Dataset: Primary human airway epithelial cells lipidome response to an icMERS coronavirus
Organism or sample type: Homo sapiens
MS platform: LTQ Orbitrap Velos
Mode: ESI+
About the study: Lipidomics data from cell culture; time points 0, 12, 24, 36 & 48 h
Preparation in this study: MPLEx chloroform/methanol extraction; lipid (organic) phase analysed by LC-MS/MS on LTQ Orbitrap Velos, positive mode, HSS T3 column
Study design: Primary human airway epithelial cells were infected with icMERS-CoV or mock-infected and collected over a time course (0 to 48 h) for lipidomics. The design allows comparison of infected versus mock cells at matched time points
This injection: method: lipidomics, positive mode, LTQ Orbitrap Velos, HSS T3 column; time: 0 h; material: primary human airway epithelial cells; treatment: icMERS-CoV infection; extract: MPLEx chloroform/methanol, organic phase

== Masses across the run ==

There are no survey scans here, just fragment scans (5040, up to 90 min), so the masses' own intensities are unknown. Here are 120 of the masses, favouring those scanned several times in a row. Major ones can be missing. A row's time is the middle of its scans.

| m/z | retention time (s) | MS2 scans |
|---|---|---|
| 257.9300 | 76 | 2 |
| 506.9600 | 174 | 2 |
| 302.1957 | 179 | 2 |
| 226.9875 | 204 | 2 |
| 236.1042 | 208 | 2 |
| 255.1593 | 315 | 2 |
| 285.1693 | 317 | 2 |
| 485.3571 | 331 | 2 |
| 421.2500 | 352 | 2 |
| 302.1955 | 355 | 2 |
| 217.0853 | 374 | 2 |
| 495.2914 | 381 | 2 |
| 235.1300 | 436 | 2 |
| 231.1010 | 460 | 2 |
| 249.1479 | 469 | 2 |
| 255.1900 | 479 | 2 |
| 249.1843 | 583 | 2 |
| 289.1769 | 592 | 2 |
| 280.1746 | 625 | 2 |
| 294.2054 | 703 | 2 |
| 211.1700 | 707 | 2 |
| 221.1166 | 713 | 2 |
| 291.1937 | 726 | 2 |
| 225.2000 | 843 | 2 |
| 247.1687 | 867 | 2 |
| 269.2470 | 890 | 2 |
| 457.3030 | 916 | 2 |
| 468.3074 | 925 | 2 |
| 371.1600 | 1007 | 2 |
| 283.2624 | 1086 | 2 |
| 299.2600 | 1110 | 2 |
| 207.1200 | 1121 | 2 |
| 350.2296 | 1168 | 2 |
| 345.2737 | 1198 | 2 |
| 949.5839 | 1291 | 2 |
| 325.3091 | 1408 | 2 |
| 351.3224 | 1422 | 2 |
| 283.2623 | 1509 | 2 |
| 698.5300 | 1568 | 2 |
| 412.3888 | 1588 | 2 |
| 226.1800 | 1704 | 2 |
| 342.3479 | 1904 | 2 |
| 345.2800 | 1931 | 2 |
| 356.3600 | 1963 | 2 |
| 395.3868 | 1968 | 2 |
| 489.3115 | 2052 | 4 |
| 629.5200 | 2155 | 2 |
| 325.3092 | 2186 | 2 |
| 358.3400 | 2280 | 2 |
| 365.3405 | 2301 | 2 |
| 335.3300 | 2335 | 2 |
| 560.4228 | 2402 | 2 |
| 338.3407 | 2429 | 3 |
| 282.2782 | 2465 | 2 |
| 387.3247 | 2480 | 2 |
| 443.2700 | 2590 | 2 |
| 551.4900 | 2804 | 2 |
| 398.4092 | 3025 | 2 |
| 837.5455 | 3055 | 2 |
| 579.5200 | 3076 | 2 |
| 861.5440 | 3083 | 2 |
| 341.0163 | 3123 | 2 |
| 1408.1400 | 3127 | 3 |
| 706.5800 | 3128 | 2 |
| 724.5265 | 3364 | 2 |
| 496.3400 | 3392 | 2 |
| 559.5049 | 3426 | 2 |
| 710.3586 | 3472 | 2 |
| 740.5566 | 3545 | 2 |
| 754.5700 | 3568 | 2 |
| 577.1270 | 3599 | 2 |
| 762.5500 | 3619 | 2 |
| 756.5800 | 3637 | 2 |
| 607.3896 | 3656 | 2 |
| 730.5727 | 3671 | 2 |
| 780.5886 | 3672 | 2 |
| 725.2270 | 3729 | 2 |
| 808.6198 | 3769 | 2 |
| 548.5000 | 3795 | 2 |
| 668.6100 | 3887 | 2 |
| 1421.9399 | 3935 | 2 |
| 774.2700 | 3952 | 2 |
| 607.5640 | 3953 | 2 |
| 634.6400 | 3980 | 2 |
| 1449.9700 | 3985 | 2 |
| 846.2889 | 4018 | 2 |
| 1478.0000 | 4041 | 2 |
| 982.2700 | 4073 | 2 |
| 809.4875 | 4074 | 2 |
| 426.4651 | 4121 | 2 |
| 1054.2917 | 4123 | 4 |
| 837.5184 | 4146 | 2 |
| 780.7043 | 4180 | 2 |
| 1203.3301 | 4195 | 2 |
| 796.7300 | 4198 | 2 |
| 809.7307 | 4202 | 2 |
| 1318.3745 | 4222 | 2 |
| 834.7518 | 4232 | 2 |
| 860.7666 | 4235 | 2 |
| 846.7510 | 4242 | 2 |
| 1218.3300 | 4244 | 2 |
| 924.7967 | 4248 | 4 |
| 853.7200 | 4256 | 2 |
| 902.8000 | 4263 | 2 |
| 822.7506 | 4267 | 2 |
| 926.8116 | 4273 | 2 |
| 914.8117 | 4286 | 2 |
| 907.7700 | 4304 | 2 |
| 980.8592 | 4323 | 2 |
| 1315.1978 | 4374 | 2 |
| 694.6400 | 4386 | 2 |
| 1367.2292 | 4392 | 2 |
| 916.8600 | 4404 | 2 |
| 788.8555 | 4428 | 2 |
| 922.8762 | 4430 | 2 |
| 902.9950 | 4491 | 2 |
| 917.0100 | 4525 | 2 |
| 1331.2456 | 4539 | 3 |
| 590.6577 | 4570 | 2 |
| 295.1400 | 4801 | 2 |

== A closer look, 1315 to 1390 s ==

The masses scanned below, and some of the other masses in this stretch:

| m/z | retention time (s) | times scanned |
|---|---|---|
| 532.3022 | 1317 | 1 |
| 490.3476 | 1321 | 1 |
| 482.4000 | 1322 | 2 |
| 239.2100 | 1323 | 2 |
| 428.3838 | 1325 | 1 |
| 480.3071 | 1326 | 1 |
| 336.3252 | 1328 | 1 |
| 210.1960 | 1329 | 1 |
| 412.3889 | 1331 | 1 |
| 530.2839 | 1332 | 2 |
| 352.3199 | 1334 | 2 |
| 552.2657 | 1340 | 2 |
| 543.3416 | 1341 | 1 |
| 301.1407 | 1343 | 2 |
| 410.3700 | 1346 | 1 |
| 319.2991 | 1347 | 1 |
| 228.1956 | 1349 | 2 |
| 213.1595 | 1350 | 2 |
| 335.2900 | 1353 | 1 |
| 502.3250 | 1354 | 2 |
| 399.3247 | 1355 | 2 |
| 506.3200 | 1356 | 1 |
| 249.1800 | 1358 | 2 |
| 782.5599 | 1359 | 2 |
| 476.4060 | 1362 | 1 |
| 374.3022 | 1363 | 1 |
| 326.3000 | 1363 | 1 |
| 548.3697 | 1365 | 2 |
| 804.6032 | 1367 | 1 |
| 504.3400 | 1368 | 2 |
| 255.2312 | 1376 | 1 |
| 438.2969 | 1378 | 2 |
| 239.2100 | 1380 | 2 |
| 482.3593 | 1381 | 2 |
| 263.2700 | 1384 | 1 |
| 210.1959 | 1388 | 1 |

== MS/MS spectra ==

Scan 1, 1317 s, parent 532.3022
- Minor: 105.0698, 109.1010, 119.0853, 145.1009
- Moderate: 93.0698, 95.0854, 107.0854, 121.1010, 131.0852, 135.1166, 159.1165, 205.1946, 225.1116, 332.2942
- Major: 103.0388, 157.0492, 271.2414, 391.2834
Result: Best ion formula, uncertain: C26H47NO8P+. Estimated probability 0.83. Class: Glycerophospholipids.
Fragment ions:
- 93.0698: C7H9+
- 95.0854: C7H11+
- 103.0388: C4H7O3+
- 105.0698: C8H9+
- 107.0854: C8H11+
- 109.1010: C8H13+
- 119.0853: C9H11+
- 121.1010: C9H13+
- 131.0852: C10H11+
- 135.1166: C10H15+
- 145.1009: C11H13+
- 157.0492: C7H9O4+
- 159.1165: C12H15+
- 205.1946: C15H25+
- 225.1116: C12H17O4+
- 271.2414: C20H31+
- 332.2942: C22H38NO+
- 391.2834: C24H39O4+

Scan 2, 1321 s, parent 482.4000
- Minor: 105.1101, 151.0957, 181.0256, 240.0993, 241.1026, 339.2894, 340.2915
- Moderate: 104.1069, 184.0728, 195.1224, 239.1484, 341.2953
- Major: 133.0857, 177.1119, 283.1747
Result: Low-mass fragments fit 133.0857 C6H13O3+, 104.1069 C5H14NO+. Commonly read as 133.0857 (polyethylene glycol unit), 104.1069 (choline), though other structures fit.

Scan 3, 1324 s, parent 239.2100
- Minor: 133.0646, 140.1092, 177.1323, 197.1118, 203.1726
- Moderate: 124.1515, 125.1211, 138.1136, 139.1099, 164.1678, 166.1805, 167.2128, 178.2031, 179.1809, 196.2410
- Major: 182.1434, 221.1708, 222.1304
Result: Composition C14H27N2O+; not identified further. A better scan would help confirm this. Much of the strong signal is not assigned to this ion.

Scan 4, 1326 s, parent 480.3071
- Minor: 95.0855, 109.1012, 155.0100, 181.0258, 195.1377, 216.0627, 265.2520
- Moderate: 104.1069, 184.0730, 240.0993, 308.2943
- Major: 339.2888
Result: Composition C23H47NO7P+; not identified further. Estimated probability 1.00. Class: Glycerophospholipids.
Fragment ions:
- 104.1069: C5H14NO+
- 155.0100: C3H8O5P+
- 184.0730: C5H15NO4P+
- 240.0993: C8H19NO5P+
- 308.2943: C20H38NO+
- 339.2888: C21H39O3+

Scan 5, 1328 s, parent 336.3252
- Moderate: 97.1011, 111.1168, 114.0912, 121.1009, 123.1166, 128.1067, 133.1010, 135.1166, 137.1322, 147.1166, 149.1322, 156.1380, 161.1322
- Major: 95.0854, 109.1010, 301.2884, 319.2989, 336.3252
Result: A weak lead: FA 22:2 amide, C22H41NO, [M+H]+. Estimated probability 0.81.
Fragment ions:
- 95.0854: C7H11+
- 97.1011: C7H13+
- 109.1010: C8H13+
- 111.1168: C8H15+
- 114.0912: C6H12NO+
- 121.1009: C9H13+
- 123.1166: C9H15+
- 128.1067: C7H14NO+
- 133.1010: C10H13+
- 135.1166: C10H15+
- 137.1322: C10H17+
- 147.1166: C11H15+
- 149.1322: C11H17+
- 156.1380: C9H18NO+
- 161.1322: C12H17+
- 301.2884: C22H37+
- 319.2989: C22H39O+
- 336.3252: C22H42NO+ precursor

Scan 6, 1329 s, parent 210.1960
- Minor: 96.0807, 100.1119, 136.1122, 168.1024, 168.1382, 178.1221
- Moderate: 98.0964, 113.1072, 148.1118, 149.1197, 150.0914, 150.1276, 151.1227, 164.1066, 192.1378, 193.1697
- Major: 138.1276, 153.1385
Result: Ion C12H24N3+, likely [M+H]+ of C12H23N3; structure open. Estimated probability 0.84.
Fragment ions:
- 98.0964: C6H12N+
- 113.1072: C6H13N2+
- 138.1276: C9H16N+
- 150.1276: C10H16N+
- 151.1227: C9H15N2+
- 153.1385: C9H17N2+
- 193.1697: C12H21N2+

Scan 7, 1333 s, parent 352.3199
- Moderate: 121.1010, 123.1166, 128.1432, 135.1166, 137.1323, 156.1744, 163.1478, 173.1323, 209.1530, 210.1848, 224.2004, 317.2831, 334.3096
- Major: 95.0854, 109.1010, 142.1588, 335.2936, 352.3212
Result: Composition C22H42NO2+; not identified further. Estimated probability 0.99.
Fragment ions:
- 95.0854: C7H11+
- 109.1010: C8H13+
- 121.1010: C9H13+
- 123.1166: C9H15+
- 128.1432: C8H18N+
- 135.1166: C10H15+
- 137.1323: C10H17+
- 142.1588: C9H20N+
- 156.1744: C10H22N+
- 163.1478: C12H19+
- 173.1323: C13H17+
- 209.1530: C13H21O2+
- 210.1848: C13H24NO+
- 224.2004: C14H26NO+
- 317.2831: C22H37O+
- 334.3096: C22H40NO+
- 335.2936: C22H39O2+
- 352.3212: C22H42NO2+ precursor

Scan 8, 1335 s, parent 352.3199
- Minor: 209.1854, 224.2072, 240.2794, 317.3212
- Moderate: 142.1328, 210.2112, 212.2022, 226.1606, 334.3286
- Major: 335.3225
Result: Composition C22H42NO2+; not identified further. A better scan would help confirm this. Much of the strong signal is not assigned to this ion.

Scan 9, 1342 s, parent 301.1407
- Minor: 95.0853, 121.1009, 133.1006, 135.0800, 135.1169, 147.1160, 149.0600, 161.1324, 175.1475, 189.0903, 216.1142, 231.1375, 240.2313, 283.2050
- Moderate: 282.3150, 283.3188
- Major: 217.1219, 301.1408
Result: Low-mass fragments fit 161.1324 C12H17+, 147.1160 C11H15+, 135.1169 C10H15+, 135.0800 C9H11O+, 133.1006 C10H13+, 121.1009 C9H13+, 95.0853 C7H11+.

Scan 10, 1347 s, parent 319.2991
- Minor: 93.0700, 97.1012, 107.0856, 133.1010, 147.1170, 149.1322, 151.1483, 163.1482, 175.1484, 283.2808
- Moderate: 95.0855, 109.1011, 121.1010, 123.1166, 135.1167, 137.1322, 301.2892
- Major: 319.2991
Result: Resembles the [M+H-H2O]+ spectrum of FA 18:2 (m/z 263.2369); the precursor differs by +C4H8. That gives C22H39O+. Probably C4H8 more (longer chain); the site is not known. The formula is firmer than the structure.
Fragment ions:
- 93.0700: C7H9+
- 95.0855: C7H11+
- 97.1012: C7H13+
- 107.0856: C8H11+
- 109.1011: C8H13+
- 121.1010: C9H13+
- 123.1166: C9H15+
- 133.1010: C10H13+
- 135.1167: C10H15+
- 137.1322: C10H17+
- 147.1170: C11H15+
- 149.1322: C11H17+
- 151.1483: C11H19+
- 163.1482: C12H19+
- 175.1484: C13H19+
- 301.2892: C22H37+
- 319.2991: C22H39O+ precursor

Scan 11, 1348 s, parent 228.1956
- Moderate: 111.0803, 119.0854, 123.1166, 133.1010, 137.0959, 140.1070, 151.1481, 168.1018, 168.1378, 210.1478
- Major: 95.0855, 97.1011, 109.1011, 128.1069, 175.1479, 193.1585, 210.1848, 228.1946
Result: Composition C13H26NO2+; not identified further. Estimated probability 1.00. Class: Fatty Acyls.
Fragment ions:
- 95.0855: C7H11+
- 97.1011: C7H13+
- 109.1011: C8H13+
- 111.0803: C7H11O+
- 119.0854: C9H11+
- 123.1166: C9H15+
- 128.1069: C7H14NO+
- 133.1010: C10H13+
- 140.1070: C8H14NO+
- 151.1481: C11H19+
- 168.1378: C10H18NO+
- 175.1479: C13H19+
- 193.1585: C13H21O+
- 210.1848: C13H24NO+
- 228.1946: C13H26NO2+ precursor

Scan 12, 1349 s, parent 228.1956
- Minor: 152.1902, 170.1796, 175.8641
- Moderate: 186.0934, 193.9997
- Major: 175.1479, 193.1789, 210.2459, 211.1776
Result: Composition C13H26NO2+; not identified further. A better scan would help confirm this. Much of the strong signal is not assigned to this ion.

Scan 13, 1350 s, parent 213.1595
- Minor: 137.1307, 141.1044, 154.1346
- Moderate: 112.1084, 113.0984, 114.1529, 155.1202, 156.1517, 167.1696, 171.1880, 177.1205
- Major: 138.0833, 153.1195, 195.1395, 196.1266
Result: Composition C11H21N2O2+; not identified further. A better scan would help confirm this. Much of the strong signal is not assigned to this ion.

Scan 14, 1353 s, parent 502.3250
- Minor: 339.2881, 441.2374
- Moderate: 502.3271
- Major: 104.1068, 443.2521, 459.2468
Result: Probably LPC O-16:1, C24H50NO6P, as [M+Na]+. Estimated probability 0.83.
Fragment ions:
- 104.1068: C5H14NO+
- 443.2521: C21H41NaO6P+
- 502.3271: C24H50NNaO6P+ precursor

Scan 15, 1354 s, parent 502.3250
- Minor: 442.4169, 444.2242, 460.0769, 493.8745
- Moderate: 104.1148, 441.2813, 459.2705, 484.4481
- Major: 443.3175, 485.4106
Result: Composition C24H50NNaO6P+; not identified further. A better scan would help confirm this.

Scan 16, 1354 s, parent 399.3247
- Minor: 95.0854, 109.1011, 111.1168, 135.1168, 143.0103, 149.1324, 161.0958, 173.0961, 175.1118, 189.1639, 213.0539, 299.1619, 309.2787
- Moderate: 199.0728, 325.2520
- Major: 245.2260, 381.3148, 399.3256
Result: Composition C27H43O2+; not identified further. Estimated probability 1.00. Class: Steroids and steroid derivatives.
Fragment ions:
- 95.0854: C7H11+
- 109.1011: C8H13+
- 111.1168: C8H15+
- 135.1168: C10H15+
- 161.0958: C11H13O+
- 173.0961: C12H13O+
- 189.1639: C14H21+
- 245.2260: C18H29+
- 309.2787: C20H37O2+
- 325.2520: C23H33O+
- 381.3148: C27H41O+
- 399.3256: C27H43O2+ precursor

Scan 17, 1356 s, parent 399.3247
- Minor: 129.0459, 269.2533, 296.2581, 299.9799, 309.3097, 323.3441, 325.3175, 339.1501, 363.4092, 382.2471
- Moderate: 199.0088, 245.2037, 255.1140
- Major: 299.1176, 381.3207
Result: Composition C27H43O2+; not identified further. A better scan would help confirm this. Much of the strong signal is not assigned to this ion.

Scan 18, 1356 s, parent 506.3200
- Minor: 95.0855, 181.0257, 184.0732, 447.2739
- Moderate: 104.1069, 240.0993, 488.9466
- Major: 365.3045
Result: Lipid: LPE 20:2 (C25H48NO7P, [M+H]+).
Fragment ions:
- 240.0993: C8H19NO5P+
- 365.3045: C23H41O3+

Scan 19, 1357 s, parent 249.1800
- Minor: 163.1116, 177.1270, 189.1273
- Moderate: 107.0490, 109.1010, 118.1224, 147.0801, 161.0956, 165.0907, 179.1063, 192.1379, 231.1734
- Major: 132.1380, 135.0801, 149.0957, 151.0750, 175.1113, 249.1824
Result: Low-mass fragments fit 132.1380 C7H18NO+, 118.1224 C6H16NO+.

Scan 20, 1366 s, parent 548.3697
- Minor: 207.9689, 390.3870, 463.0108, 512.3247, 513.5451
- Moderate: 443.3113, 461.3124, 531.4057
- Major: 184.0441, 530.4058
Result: Best ion formula, uncertain: C28H55NO7P+. Much of the strong signal is not assigned to this ion.

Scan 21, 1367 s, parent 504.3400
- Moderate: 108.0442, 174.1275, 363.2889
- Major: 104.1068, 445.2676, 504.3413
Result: Probably LPC O-16:0, C24H52NO6P, as [M+Na]+. Estimated probability 0.71.
Fragment ions:
- 104.1068: C5H14NO+
- 108.0442: C6H6NO+
- 174.1275: C12H16N+
- 363.2889: C23H39O3+
- 445.2676: C21H43NaO6P+
- 504.3413: C24H52NNaO6P+ precursor

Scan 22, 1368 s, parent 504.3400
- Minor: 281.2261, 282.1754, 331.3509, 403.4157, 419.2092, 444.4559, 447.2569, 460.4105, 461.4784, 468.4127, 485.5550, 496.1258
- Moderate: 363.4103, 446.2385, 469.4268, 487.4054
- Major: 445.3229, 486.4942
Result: Composition C24H52NNaO6P+; not identified further. A better scan would help confirm this. Much of the strong signal is not assigned to this ion.

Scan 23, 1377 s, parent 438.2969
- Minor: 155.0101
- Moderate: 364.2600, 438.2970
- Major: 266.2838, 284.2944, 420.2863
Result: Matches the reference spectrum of LPE O-16:1: C21H44NO6P, ion [M+H]+. (ether lysophosphatidylethanolamine).
Fragment ions:
- 155.0101: C3H8O5P+
- 266.2838: C18H36N+
- 284.2944: C18H38NO+
- 364.2600: C18H39NO4P+
- 420.2863: C21H43NO5P+
- 438.2970: C21H45NO6P+ precursor

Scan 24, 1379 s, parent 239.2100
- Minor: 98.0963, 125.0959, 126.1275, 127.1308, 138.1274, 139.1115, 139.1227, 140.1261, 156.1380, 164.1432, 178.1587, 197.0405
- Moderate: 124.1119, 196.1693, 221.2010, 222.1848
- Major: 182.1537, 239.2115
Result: Composition C14H27N2O+; not identified further. Estimated probability 0.95.
Fragment ions:
- 98.0963: C6H12N+
- 124.1119: C8H14N+
- 125.0959: C8H13O+
- 126.1275: C8H16N+
- 138.1274: C9H16N+
- 139.1115: C9H15O+
- 164.1432: C11H18N+
- 178.1587: C12H20N+
- 182.1537: C11H20NO+
- 196.1693: C12H22NO+
- 221.2010: C14H25N2+
- 222.1848: C14H24NO+
- 239.2115: C14H27N2O+ precursor

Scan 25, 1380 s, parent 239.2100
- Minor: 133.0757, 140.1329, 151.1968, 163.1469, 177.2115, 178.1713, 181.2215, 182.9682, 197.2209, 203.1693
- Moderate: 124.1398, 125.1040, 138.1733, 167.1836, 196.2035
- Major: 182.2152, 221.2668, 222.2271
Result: Composition C14H27N2O+; not identified further. A better scan would help confirm this. Much of the strong signal is not assigned to this ion.

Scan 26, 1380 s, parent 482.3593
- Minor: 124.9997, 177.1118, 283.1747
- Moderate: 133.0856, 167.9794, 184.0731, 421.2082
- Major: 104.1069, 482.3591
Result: A weak lead: LPC O-16:0, C24H52NO6P, [M+H]+. Estimated probability 0.65.
Fragment ions:
- 104.1069: C5H14NO+
- 184.0731: C5H15NO4P+
- 482.3591: C24H53NO6P+ precursor

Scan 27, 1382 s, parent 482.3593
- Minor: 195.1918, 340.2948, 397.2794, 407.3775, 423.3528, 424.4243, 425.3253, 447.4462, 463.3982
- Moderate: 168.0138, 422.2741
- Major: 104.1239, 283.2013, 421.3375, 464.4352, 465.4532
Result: Composition C24H53NO6P+; not identified further. A better scan would help confirm this. Much of the strong signal is not assigned to this ion.

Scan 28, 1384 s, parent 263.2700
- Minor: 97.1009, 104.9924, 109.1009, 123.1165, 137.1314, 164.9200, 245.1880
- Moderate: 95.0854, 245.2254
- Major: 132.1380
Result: Best ion formula, uncertain: C14H35N2O2+. Estimated probability 0.74.
Fragment ions:
- 95.0854: C7H11+
- 123.1165: C9H15+
- 132.1380: C7H18NO+

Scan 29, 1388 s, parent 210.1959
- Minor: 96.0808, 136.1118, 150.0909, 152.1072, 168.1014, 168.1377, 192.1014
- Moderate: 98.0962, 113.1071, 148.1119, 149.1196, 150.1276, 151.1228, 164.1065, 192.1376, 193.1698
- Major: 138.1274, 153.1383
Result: Ion C12H24N3+, likely [M+H]+ of C12H23N3; structure open. Estimated probability 0.85.
Fragment ions:
- 98.0962: C6H12N+
- 113.1071: C6H13N2+
- 138.1274: C9H16N+
- 150.1276: C10H16N+
- 151.1228: C9H15N2+
- 153.1383: C9H17N2+
- 193.1698: C12H21N2+

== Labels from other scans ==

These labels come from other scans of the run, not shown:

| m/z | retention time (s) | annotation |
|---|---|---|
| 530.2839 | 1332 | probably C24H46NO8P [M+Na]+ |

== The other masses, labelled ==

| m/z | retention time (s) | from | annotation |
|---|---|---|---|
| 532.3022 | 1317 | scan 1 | tentatively C26H47NO8P+ |
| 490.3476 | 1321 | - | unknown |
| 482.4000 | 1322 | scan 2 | unknown |
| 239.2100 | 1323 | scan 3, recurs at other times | probably C14H27N2O+ (the spectrum may be mixed) (perhaps background, or a peak's tail) |
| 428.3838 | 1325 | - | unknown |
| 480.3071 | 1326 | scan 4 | C23H47NO7P+ |
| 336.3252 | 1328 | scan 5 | tentatively FA 22:2 amide, C22H41NO [M+H]+, usually a lab contaminant |
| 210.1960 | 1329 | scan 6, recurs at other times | probably C12H23N3 [M+H]+ (perhaps background, or a peak's tail) |
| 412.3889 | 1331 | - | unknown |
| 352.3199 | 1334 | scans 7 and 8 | C22H42NO2+ |
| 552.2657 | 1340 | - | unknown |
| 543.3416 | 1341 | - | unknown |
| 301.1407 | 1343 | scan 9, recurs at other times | unknown (perhaps background, or a peak's tail) |
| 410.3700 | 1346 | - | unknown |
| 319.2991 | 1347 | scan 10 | C22H39O+ |
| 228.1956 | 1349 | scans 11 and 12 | C13H26NO2+ |
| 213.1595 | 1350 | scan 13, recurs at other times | probably C11H21N2O2+ (the spectrum may be mixed) (perhaps background, or a peak's tail) |
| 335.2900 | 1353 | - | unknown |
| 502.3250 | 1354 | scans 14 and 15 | likely LPC O-16:1, C24H50NO6P [M+Na]+ |
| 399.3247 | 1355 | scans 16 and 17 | C27H43O2+ |
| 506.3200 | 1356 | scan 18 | LPE 20:2, C25H48NO7P [M+H]+ |
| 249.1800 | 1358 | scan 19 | unknown |
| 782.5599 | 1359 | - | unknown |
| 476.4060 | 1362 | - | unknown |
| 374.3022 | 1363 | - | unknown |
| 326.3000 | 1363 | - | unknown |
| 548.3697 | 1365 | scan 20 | tentatively C28H55NO7P+ (the spectrum may be mixed) |
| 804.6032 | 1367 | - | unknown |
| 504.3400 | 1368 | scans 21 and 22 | likely LPC O-16:0, C24H52NO6P [M+Na]+ |
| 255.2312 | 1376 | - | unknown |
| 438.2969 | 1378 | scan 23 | putatively LPE O-16:1, C21H44NO6P [M+H]+ |
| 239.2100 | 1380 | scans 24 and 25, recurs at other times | C14H27N2O+ (perhaps background, or a peak's tail) |
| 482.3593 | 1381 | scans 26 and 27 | tentatively LPC O-16:0, C24H52NO6P [M+H]+ |
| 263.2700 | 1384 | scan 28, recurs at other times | tentatively C14H35N2O2+ (perhaps background, or a peak's tail) |
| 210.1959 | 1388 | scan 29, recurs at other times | probably C12H23N3 [M+H]+ (perhaps background, or a peak's tail) |